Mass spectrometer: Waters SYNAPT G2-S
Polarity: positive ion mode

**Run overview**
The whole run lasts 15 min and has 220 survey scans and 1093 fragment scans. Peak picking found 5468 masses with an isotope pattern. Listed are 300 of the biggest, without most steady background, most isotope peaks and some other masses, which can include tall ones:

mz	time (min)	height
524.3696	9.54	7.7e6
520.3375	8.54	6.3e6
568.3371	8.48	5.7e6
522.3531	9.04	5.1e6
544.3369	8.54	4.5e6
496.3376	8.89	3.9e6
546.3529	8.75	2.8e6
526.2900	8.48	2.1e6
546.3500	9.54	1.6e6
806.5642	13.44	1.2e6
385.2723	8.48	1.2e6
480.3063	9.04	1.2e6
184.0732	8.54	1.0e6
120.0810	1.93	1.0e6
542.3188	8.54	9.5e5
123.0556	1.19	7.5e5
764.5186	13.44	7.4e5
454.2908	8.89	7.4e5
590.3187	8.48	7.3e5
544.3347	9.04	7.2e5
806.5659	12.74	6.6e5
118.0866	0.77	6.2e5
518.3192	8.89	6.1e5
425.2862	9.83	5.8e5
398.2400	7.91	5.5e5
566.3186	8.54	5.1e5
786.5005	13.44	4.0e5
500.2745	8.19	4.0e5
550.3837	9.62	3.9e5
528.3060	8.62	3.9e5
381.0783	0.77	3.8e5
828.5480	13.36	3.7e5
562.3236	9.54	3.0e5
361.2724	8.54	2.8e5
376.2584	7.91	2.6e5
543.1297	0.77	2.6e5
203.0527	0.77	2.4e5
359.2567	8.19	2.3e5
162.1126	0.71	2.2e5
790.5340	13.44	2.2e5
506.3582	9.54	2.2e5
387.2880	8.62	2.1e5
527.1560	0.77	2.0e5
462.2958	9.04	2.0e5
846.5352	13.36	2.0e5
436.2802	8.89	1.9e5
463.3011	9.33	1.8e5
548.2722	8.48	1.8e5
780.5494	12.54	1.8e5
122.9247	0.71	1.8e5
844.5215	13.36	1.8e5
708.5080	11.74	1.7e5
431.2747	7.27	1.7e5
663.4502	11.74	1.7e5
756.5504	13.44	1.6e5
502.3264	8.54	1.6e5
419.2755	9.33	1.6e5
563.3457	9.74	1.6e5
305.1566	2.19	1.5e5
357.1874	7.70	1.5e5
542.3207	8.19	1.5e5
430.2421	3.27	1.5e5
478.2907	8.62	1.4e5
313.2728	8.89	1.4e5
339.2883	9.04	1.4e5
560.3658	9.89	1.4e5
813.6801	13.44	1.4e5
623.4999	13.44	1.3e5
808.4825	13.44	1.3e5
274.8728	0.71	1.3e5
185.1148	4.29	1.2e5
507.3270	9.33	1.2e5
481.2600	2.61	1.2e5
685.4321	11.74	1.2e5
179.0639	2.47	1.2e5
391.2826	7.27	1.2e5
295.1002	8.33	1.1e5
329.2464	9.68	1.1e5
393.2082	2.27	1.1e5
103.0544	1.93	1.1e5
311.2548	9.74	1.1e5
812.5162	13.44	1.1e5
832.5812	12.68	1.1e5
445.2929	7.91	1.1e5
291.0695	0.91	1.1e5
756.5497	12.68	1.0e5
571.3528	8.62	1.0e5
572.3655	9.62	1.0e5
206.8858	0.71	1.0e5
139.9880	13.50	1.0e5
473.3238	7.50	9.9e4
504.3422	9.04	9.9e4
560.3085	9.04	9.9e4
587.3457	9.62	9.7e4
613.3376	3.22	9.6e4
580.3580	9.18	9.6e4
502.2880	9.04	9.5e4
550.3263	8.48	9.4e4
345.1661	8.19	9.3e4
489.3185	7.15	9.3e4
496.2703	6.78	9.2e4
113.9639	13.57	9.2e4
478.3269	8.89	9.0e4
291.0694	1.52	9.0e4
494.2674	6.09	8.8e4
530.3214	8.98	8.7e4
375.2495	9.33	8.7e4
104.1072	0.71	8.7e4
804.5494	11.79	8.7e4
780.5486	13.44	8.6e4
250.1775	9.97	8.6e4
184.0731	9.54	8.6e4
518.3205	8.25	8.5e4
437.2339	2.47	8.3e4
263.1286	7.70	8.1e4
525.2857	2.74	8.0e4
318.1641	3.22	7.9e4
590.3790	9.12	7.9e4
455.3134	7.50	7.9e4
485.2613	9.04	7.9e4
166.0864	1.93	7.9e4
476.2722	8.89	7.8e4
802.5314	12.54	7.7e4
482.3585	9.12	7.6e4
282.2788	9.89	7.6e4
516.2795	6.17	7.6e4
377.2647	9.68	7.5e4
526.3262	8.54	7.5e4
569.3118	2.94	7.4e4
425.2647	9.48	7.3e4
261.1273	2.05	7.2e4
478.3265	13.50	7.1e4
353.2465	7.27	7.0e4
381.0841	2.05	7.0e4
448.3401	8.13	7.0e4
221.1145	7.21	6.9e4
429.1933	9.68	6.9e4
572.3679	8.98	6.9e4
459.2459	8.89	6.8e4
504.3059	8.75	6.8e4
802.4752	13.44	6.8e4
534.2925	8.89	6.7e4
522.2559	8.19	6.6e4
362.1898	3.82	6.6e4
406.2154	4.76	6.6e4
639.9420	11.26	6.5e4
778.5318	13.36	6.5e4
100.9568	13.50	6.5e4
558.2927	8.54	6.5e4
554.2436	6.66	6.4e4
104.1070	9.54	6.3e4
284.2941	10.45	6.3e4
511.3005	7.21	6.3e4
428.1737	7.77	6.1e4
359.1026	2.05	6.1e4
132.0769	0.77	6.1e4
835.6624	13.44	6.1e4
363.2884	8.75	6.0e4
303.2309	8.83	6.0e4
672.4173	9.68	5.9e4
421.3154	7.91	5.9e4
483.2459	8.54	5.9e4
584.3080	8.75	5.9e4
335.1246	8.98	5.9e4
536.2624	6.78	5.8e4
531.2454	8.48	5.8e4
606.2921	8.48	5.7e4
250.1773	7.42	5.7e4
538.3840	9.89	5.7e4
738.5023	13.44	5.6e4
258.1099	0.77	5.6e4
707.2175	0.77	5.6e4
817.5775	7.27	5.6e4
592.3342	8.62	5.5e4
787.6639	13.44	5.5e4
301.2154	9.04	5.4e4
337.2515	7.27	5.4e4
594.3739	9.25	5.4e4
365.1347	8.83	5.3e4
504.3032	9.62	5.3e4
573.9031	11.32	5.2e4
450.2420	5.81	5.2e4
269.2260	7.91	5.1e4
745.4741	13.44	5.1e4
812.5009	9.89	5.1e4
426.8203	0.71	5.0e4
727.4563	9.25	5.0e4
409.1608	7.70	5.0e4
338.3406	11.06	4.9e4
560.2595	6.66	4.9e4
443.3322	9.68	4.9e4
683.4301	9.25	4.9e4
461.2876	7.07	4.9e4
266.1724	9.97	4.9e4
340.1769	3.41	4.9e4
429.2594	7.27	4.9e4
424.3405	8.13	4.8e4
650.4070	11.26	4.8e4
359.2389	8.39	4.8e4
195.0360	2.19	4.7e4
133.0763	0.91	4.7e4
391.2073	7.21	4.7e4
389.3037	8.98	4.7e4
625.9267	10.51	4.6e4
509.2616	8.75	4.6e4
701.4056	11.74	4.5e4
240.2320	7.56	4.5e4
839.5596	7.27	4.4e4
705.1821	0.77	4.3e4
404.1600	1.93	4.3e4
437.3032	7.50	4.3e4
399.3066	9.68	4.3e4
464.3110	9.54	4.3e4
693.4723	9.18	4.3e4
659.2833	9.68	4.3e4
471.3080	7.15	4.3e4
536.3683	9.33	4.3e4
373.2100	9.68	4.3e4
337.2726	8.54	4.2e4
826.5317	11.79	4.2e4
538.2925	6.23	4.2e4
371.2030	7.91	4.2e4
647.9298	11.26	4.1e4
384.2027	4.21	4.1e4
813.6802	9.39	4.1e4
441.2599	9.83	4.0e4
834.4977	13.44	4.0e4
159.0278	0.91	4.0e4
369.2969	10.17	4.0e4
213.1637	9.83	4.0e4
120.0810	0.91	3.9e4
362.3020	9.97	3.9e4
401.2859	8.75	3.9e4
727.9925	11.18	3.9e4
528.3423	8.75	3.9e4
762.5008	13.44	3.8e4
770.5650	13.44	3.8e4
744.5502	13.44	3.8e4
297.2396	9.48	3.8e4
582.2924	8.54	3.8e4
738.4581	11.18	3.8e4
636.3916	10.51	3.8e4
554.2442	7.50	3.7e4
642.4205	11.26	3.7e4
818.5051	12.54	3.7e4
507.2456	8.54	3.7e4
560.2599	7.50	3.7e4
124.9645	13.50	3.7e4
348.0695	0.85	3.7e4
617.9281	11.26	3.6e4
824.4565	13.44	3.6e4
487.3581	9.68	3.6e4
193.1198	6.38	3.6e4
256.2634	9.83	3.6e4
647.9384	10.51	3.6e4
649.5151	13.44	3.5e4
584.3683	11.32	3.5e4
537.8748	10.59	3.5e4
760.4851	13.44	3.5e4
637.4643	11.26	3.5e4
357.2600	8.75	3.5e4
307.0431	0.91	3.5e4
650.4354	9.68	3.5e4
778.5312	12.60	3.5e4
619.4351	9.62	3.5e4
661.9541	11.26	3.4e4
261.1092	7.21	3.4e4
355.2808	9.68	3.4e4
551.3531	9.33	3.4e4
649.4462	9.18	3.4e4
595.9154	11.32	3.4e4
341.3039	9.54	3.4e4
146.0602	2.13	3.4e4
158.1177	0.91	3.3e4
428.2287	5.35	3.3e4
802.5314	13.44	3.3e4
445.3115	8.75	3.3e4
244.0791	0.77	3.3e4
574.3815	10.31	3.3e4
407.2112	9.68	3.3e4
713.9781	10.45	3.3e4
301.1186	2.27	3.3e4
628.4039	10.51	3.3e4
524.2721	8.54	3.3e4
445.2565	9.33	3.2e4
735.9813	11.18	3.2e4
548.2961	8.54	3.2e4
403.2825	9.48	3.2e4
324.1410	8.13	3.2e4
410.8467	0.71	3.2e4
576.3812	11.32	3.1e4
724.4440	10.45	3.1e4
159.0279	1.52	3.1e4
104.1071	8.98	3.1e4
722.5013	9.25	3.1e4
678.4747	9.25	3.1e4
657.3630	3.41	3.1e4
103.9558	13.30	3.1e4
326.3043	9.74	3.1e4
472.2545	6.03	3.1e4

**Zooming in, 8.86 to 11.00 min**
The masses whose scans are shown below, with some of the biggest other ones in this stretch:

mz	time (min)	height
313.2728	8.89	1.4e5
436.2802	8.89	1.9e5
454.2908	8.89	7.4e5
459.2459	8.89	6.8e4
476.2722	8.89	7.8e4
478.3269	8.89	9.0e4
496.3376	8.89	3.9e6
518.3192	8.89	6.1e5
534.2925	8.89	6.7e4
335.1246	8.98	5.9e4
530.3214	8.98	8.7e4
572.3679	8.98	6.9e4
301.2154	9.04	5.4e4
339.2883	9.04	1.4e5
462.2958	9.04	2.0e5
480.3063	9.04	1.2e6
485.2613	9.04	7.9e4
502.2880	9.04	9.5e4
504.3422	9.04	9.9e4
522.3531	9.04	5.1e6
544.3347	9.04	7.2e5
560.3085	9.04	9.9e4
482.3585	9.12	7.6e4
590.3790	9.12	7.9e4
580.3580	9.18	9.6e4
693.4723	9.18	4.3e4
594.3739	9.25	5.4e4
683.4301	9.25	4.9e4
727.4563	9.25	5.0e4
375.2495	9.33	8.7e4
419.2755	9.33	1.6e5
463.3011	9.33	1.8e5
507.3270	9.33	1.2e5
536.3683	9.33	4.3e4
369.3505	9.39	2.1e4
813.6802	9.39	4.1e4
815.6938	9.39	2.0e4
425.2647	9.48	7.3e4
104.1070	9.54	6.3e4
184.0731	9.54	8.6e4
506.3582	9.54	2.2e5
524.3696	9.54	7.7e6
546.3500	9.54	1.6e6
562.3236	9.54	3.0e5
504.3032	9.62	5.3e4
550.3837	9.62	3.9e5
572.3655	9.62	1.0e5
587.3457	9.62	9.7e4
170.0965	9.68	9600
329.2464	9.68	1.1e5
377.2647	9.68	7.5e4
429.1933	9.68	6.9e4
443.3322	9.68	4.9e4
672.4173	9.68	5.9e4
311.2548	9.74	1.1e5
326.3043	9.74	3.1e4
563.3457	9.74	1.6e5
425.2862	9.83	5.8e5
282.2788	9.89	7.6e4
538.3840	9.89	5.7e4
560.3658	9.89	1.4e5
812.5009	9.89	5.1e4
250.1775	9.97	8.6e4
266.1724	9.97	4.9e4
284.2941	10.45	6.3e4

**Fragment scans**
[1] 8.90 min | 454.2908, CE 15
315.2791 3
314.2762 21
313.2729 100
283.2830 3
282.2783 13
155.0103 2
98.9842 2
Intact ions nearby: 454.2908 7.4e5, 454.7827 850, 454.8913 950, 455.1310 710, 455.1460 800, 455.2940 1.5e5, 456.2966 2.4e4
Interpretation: [M+H]+ of LPE 16:0, C21H44NO7P (rule-based lipid annotation).

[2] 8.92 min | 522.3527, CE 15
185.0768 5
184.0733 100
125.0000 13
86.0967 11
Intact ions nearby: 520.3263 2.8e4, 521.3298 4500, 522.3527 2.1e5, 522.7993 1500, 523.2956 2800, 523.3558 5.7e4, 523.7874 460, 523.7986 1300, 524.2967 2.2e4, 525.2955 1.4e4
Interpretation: The ion is C26H53NO7P+. Class: Glycerophospholipids.
Assigned peaks: 86.0967 C5H12N+; 125.0000 C2H6O4P+; 184.0733 C5H15NO4P+

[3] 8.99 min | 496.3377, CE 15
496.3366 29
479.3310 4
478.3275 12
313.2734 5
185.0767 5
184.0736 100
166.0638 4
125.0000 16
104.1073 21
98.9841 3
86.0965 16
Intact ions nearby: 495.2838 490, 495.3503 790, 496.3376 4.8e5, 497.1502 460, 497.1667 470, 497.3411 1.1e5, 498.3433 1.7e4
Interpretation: Level 3: LPC 16:0 | C24H50NO7P | [M+H]+.
Assigned peaks: 86.0965 C5H12N+; 104.1073 C5H14NO+; 125.0000 C2H6O4P+; 184.0736 C5H15NO4P+; 313.2734 C19H37O3+; 496.3366 C24H51NO7P+ precursor

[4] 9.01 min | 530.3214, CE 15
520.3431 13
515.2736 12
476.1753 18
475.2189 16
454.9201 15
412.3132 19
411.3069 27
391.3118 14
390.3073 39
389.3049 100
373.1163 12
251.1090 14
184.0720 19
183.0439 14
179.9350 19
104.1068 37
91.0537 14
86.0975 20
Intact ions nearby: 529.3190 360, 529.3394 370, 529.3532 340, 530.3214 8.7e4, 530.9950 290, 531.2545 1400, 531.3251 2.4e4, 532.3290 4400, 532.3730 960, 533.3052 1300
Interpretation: Formula only (level 4): ion C27H49NO7P+; adduct uncertain.
Assigned peaks: 91.0537 C7H7+; 104.1068 C5H14NO+; 183.0439 C12H7O2+; 389.3049 C25H41O3+

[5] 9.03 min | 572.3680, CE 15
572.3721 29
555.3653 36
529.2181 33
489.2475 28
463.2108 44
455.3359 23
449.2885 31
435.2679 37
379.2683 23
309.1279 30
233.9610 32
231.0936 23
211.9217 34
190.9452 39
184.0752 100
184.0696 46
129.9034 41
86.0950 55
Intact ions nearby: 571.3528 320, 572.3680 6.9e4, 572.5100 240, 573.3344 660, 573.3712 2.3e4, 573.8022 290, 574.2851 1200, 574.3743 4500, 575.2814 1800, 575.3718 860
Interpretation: Best ion formula, uncertain: C30H55NO7P+.

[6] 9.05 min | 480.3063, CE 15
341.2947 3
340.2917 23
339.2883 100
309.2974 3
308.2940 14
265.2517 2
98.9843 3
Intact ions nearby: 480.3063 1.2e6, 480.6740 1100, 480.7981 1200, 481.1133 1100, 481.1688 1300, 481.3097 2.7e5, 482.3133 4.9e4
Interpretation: Lipid: LPE 18:1 (C23H46NO7P, [M+H]+).

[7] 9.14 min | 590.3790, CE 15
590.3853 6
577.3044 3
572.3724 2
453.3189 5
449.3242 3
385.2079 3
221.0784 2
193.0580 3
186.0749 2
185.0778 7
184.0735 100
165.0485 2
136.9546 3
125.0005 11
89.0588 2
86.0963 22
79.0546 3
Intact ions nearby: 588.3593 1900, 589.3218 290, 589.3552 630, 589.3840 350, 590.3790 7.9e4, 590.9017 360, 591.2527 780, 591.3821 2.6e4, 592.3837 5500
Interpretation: [M+H]+ of PC 22:2, C30H56NO8P.
Assigned peaks: 86.0963 C5H12N+; 125.0005 C2H6O4P+; 184.0735 C5H15NO4P+; 590.3853 C30H57NO8P+ precursor

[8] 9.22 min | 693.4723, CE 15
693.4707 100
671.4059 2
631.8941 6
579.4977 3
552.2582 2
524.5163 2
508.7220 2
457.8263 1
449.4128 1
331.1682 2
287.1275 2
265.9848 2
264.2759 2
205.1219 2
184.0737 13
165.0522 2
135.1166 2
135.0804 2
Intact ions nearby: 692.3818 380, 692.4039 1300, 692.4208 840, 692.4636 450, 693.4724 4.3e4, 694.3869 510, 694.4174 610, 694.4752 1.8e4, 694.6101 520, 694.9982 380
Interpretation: Formula: undetermined. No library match.

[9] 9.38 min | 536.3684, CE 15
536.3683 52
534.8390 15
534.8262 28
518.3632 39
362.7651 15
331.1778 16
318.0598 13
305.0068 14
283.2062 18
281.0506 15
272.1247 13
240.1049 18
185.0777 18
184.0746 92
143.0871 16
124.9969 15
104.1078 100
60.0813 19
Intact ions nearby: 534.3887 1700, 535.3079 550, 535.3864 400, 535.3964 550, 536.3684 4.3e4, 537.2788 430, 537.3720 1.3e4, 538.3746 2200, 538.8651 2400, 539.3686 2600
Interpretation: Level 3: LPC 19:1 | C27H54NO7P | [M+H]+. Double-bond position and branching are not determined.
Assigned peaks: 60.0813 C3H10N+; 104.1078 C5H14NO+; 283.2062 C20H27O+; 536.3683 C27H55NO7P+ precursor

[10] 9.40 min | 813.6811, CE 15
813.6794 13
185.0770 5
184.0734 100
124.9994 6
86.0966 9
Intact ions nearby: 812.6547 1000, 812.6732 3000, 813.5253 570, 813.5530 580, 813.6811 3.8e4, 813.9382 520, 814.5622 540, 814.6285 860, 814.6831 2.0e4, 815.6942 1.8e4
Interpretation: [M+H]+ of SM 42:2;O2, C47H93N2O6P.
Assigned peaks: 86.0966 C5H12N+; 124.9994 C2H6O4P+; 184.0734 C5H15NO4P+; 813.6794 C47H94N2O6P+ precursor

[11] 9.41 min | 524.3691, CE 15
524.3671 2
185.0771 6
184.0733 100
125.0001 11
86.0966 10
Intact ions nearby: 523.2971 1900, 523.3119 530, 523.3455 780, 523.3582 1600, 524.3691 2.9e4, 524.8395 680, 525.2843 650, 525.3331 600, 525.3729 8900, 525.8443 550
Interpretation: The ion is C26H55NO7P+. Class: Glycerophospholipids.
Assigned peaks: 86.0966 C5H12N+; 125.0001 C2H6O4P+; 184.0733 C5H15NO4P+; 524.3671 C26H55NO7P+ precursor

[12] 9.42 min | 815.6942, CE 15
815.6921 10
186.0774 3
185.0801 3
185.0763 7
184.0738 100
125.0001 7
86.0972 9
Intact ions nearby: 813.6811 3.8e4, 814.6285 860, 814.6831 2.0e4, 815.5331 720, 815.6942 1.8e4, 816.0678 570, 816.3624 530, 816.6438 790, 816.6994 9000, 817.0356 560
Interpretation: SM 42:1;O2, C47H95N2O6P, [M+H]+; sphingomyelin by its class-specific fragments. Sum composition; the individual chains are not resolved.
Assigned peaks: 86.0972 C5H12N+; 125.0001 C2H6O4P+; 184.0738 C5H15NO4P+; 815.6921 C47H96N2O6P+ precursor

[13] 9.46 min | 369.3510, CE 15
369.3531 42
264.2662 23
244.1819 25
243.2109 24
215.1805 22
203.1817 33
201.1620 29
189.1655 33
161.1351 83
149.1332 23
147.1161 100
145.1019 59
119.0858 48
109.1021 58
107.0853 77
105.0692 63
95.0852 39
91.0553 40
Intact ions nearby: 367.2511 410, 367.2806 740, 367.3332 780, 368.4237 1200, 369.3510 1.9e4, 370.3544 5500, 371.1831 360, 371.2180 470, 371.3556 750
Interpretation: C27H45+; most likely C27H48O2 as [M+H-2H2O]+. No structure assigned. Class: Steroids and steroid derivatives. A better scan would help confirm this.
Assigned peaks: 91.0553 C7H7+; 95.0852 C7H11+; 105.0692 C8H9+; 107.0853 C8H11+; 109.1021 C8H13+; 119.0858 C9H11+; 145.1019 C11H13+; 147.1161 C11H15+; 149.1332 C11H17+; 215.1805 C16H23+; 243.2109 C18H27+; 369.3531 C27H45+ precursor
Ranked candidates for C27H48O2 [M+H-2H2O]+: 0.11 5-beta-cholestan-3-beta,6-beta-diol, CC(C)CCCC(C)C1CCC2C3CC(O)C4CC(O)CCC4(C)C3CCC12C; 0.05 CC(C)CCCC(C)C1CCC2C3CCC4CC(O)CC(O)C4(C)C3CCC12C; 0.05 5beta-cholestane-3alpha,7alpha-diol, CC(C)CCCC(C)C1CCC2C3C(O)CC4CC(O)CCC4(C)C3CCC12C; 0.04 5alpha-Hydroxycholesterol, CC(C)CCCC(C)C1CCC2C3CCC4(O)CC(O)CCC4(C)C3CCC12C; 0.75 something else

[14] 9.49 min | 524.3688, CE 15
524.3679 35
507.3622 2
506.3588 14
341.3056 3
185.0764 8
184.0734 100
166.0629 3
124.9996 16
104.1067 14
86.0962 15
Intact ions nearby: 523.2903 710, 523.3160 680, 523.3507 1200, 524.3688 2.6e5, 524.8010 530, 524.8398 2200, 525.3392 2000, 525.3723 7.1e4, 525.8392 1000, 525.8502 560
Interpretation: Lipid: LPC 18:0 (C26H54NO7P, [M+H]+).
Assigned peaks: 86.0962 C5H12N+; 104.1067 C5H14NO+; 124.9996 C2H6O4P+; 184.0734 C5H15NO4P+; 524.3679 C26H55NO7P+ precursor

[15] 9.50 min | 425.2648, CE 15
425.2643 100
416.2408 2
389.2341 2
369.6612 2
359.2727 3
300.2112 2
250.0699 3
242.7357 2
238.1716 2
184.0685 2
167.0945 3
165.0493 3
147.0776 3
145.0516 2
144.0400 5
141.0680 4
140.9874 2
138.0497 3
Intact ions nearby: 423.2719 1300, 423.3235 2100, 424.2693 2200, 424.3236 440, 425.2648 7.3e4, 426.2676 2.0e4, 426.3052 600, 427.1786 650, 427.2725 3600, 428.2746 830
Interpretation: Best ion formula, uncertain: C25H38NaO4+. Another ion of the same compound would help confirm this.

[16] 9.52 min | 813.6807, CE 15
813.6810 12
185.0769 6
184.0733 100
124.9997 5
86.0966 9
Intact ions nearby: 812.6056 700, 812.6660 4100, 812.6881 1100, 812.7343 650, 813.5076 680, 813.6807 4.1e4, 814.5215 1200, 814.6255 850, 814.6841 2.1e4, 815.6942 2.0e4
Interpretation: [M+H]+ of SM 42:2;O2, C47H93N2O6P (rule-based lipid annotation).
Assigned peaks: 86.0966 C5H12N+; 124.9997 C2H6O4P+; 184.0733 C5H15NO4P+; 813.6810 C47H94N2O6P+ precursor

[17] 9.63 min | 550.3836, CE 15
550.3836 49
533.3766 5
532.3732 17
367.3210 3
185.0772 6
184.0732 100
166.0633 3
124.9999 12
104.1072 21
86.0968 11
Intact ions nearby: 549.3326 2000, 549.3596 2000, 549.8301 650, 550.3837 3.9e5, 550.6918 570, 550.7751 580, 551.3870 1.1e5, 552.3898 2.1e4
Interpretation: LPC 20:1, C28H56NO7P, [M+H]+; lysophosphatidylcholine by its class-specific fragments.
Assigned peaks: 86.0968 C5H12N+; 104.1072 C5H14NO+; 124.9999 C2H6O4P+; 184.0732 C5H15NO4P+; 550.3836 C28H57NO7P+ precursor

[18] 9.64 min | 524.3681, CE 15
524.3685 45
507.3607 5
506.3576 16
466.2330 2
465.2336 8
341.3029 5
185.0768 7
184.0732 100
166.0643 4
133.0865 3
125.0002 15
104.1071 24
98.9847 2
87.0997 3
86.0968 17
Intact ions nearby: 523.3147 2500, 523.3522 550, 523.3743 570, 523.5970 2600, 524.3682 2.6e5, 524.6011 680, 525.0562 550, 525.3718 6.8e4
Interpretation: Fragments are those of a lysophosphatidylcholine. Mass fits LPC 18:0, C26H54NO7P, as [M+H]+. The spectrum gives chain length, not branching or attachment site.
Assigned peaks: 86.0968 C5H12N+; 104.1071 C5H14NO+; 125.0002 C2H6O4P+; 184.0732 C5H15NO4P+; 524.3685 C26H55NO7P+ precursor

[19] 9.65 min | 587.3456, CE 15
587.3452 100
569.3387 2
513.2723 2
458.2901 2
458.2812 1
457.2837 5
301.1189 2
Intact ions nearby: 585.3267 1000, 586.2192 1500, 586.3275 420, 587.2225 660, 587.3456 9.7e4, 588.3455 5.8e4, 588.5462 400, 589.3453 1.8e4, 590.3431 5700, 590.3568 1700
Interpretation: Neutral losses: H2O to 569.3387. Candidate ion formulas, none certain: C36H47N2O5+, score 0.79. Assuming C36H47N2O5+: assigned ions: 569.3387 C36H45N2O4+, 301.1189 C16H17N2O4+. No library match.

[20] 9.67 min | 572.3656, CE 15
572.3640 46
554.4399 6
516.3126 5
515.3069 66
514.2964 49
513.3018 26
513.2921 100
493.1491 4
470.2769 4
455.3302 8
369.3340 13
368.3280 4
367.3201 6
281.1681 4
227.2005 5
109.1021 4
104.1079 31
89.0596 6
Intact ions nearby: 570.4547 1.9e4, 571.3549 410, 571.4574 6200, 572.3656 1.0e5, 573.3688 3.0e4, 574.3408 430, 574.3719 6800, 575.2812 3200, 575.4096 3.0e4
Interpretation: Comes out with scan 17, and together they fit one molecule, C28H56NO7P, as [M+H]+ there and [M+Na]+ here. So this ion is probably C28H56NNaO7P+.

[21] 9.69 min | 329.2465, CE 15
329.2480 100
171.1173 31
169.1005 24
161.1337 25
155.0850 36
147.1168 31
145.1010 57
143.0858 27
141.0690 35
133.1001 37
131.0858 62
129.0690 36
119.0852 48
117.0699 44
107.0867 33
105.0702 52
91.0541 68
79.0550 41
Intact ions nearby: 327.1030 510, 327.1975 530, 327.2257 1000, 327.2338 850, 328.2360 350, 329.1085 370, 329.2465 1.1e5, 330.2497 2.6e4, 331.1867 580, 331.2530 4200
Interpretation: The ion is C22H33O2+.
Assigned peaks: 79.0550 C6H7+; 91.0541 C7H7+; 105.0702 C8H9+; 117.0699 C9H9+; 119.0852 C9H11+; 131.0858 C10H11+; 143.0858 C11H11+; 145.1010 C11H13+; 147.1168 C11H15+; 155.0850 C12H11+; 169.1005 C13H13+; 171.1173 C13H15+; 329.2480 C22H33O2+ precursor

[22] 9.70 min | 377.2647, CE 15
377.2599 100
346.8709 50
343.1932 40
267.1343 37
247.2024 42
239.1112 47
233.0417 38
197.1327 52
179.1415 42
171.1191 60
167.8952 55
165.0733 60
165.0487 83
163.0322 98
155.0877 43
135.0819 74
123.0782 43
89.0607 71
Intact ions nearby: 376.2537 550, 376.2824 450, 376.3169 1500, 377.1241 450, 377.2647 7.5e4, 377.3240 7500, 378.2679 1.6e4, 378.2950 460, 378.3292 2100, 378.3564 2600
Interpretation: Formula: undetermined. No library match.

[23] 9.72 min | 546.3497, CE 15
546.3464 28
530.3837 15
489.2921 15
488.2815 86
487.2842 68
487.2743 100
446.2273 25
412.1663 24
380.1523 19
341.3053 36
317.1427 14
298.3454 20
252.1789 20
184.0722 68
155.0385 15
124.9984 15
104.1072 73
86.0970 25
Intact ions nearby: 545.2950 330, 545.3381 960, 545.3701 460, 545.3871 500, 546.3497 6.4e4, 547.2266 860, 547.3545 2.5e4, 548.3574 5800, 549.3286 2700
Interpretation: This mass peaks at the same time as that of scan 14, and the two masses fit one molecule, C26H54NO7P, as [M+H]+ there and [M+Na]+ here. That would make the ion C26H54NNaO7P+.

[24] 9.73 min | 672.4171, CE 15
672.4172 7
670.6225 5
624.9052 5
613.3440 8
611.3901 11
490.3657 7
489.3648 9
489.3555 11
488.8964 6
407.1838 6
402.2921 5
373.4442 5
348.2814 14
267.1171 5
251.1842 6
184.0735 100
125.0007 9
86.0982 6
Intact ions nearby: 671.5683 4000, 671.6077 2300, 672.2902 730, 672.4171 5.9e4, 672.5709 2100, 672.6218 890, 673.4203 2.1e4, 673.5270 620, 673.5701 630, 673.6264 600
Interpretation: Best ion formula, uncertain: C33H64NNaO9P+.
Assigned peaks: 267.1171 C21H15+; 407.1838 C18H32O8P+; 489.3555 C28H50NaO5+; 672.4172 C33H64NNaO9P+ precursor

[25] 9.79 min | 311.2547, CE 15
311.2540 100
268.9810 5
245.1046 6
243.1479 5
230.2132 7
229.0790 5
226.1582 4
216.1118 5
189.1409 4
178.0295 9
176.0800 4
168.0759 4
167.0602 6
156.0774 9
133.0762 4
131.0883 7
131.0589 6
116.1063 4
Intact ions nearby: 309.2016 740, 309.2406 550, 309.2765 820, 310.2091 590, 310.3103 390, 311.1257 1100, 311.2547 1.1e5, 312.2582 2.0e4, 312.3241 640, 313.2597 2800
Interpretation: Formula: undetermined. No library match.

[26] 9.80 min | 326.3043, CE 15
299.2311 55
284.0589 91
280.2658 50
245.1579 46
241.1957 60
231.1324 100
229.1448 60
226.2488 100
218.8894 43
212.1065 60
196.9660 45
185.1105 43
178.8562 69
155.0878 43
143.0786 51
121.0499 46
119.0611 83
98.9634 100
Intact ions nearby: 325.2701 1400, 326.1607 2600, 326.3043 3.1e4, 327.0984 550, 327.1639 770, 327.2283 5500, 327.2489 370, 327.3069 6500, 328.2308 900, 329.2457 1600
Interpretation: Best ion formula, uncertain: C20H40NO2+. Much of the strong signal is not assigned to this ion.

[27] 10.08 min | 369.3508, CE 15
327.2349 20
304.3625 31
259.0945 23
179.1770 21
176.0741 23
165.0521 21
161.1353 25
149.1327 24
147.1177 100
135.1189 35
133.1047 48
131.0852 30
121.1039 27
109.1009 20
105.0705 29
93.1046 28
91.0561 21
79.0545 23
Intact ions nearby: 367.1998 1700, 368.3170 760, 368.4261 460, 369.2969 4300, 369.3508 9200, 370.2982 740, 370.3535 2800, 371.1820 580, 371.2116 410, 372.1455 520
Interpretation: The ion is C27H45+. A better scan would help confirm this.

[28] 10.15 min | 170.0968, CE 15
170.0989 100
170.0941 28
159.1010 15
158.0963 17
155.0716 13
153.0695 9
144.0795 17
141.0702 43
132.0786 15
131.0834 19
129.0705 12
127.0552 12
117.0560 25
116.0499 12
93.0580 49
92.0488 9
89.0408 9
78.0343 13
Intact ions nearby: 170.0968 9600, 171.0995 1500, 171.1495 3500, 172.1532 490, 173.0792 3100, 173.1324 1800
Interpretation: Formula: undetermined. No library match.

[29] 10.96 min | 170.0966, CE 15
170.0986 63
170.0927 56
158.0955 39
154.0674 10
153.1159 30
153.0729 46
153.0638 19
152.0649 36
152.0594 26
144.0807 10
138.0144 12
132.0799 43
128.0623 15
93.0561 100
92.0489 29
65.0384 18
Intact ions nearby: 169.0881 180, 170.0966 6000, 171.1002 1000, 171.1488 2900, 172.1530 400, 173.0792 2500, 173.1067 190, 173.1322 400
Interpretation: Formula: undetermined. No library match.

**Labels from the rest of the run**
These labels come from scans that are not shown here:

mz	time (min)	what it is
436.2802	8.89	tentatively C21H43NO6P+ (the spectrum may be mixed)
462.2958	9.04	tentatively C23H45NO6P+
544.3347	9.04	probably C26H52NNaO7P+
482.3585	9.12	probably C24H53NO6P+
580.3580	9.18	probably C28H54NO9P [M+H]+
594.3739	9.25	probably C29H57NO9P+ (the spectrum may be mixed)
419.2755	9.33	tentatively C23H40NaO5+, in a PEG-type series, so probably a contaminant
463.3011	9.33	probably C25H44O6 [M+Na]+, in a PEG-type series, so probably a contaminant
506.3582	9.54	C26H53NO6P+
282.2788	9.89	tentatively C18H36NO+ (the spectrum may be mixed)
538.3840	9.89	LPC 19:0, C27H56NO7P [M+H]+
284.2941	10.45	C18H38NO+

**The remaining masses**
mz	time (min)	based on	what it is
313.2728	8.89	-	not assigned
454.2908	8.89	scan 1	LPE 16:0, C21H44NO7P [M+H]+
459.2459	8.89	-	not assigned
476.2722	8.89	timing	probably [M+Na]+ of the molecule that gives 454.2908 (LPE 16:0)
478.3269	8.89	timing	probably [M+H-H2O]+ of the molecule that gives 496.3376 (LPC 16:0)
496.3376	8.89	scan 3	LPC 16:0, C24H50NO7P [M+H]+
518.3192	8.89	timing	probably [M+Na]+ of the molecule that gives 496.3376 (LPC 16:0)
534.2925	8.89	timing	probably [M+K]+ of the molecule that gives 496.3376 (LPC 16:0)
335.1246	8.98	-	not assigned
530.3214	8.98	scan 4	C27H49NO7P+
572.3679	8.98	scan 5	tentatively C30H55NO7P+
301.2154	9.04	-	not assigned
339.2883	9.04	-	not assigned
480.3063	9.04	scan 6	LPE 18:1, C23H46NO7P [M+H]+
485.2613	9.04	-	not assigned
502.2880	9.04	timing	probably [M+Na]+ of the molecule that gives 480.3063 (LPE 18:1)
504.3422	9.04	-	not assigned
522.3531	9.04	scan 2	C26H53NO7P+
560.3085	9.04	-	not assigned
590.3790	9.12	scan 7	PC 22:2, C30H56NO8P [M+H]+
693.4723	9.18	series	probably an ethoxylated polymer, one of a series 44.026 Da apart in neutral mass
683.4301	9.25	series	probably an ethoxylated polymer, one of a series 44.026 Da apart in neutral mass
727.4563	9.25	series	probably an ethoxylated polymer, one of a series 44.026 Da apart in neutral mass
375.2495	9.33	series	probably an ethoxylated polymer, one of a series 44.026 Da apart in neutral mass
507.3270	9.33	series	probably an ethoxylated polymer, one of a series 44.026 Da apart in neutral mass
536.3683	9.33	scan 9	LPC 19:1, C27H54NO7P [M+H]+
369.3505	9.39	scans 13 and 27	probably C27H48O2 [M+H-2H2O]+
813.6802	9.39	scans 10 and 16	SM 42:2;O2, C47H93N2O6P [M+H]+
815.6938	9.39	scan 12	SM 42:1;O2, C47H95N2O6P [M+H]+
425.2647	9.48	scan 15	tentatively C25H38NaO4+
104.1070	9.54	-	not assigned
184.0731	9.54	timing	probably an in-source fragment of the molecule that gives 524.3696 (LPC 18:0)
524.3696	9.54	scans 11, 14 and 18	LPC 18:0, C26H54NO7P [M+H]+
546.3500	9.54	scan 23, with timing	probably [M+Na]+ of the molecule that gives 524.3696 (LPC 18:0)
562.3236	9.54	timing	probably [M+K]+ of the molecule that gives 524.3696 (LPC 18:0)
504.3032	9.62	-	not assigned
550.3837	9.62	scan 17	LPC 20:1, C28H56NO7P [M+H]+
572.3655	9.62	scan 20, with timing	probably [M+Na]+ of the molecule that gives 550.3837 (LPC 20:1)
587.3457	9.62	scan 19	not assigned
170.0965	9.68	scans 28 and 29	not assigned
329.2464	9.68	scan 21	C22H33O2+
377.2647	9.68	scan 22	not assigned
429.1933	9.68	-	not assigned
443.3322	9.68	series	probably an ethoxylated polymer, one of a series 44.026 Da apart in neutral mass
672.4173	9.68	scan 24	tentatively C33H64NNaO9P+
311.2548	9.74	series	probably an ethoxylated polymer, one of a series 44.026 Da apart in neutral mass
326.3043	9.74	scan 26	tentatively C20H40NO2+ (the spectrum may be mixed)
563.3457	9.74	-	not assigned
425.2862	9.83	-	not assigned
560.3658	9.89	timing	probably [M+Na]+ of the molecule that gives 538.3840 (LPC 19:0)
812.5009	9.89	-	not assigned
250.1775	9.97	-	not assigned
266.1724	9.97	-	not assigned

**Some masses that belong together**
- At 8.89 min, 4 masses probably come from one molecule, LPC 16:0 (C24H50NO7P): 496.3376 [M+H]+, 518.3192 [M+Na]+, 534.2925 [M+K]+ and 478.3269 [M+H-H2O]+.
- At 8.89 min, 2 masses probably come from one molecule, LPE 16:0 (C21H44NO7P): 454.2908 [M+H]+ and 476.2722 [M+Na]+.
- At 9.04 min, 2 masses probably come from one molecule, LPE 18:1 (C23H46NO7P): 480.3063 [M+H]+ and 502.2880 [M+Na]+.
- At 9.54 min, 4 masses probably come from one molecule, LPC 18:0 (C26H54NO7P): 524.3696 [M+H]+, 546.3500 [M+Na]+, 562.3236 [M+K]+ and 184.0731 fragment.
- At 9.62 min, 2 masses probably come from one molecule, LPC 20:1 (C28H56NO7P): 550.3837 [M+H]+ and 572.3655 [M+Na]+.
- At 9.89 min, 2 masses probably come from one molecule, LPC 19:0 (C27H56NO7P): 538.3840 [M+H]+ and 560.3658 [M+Na]+.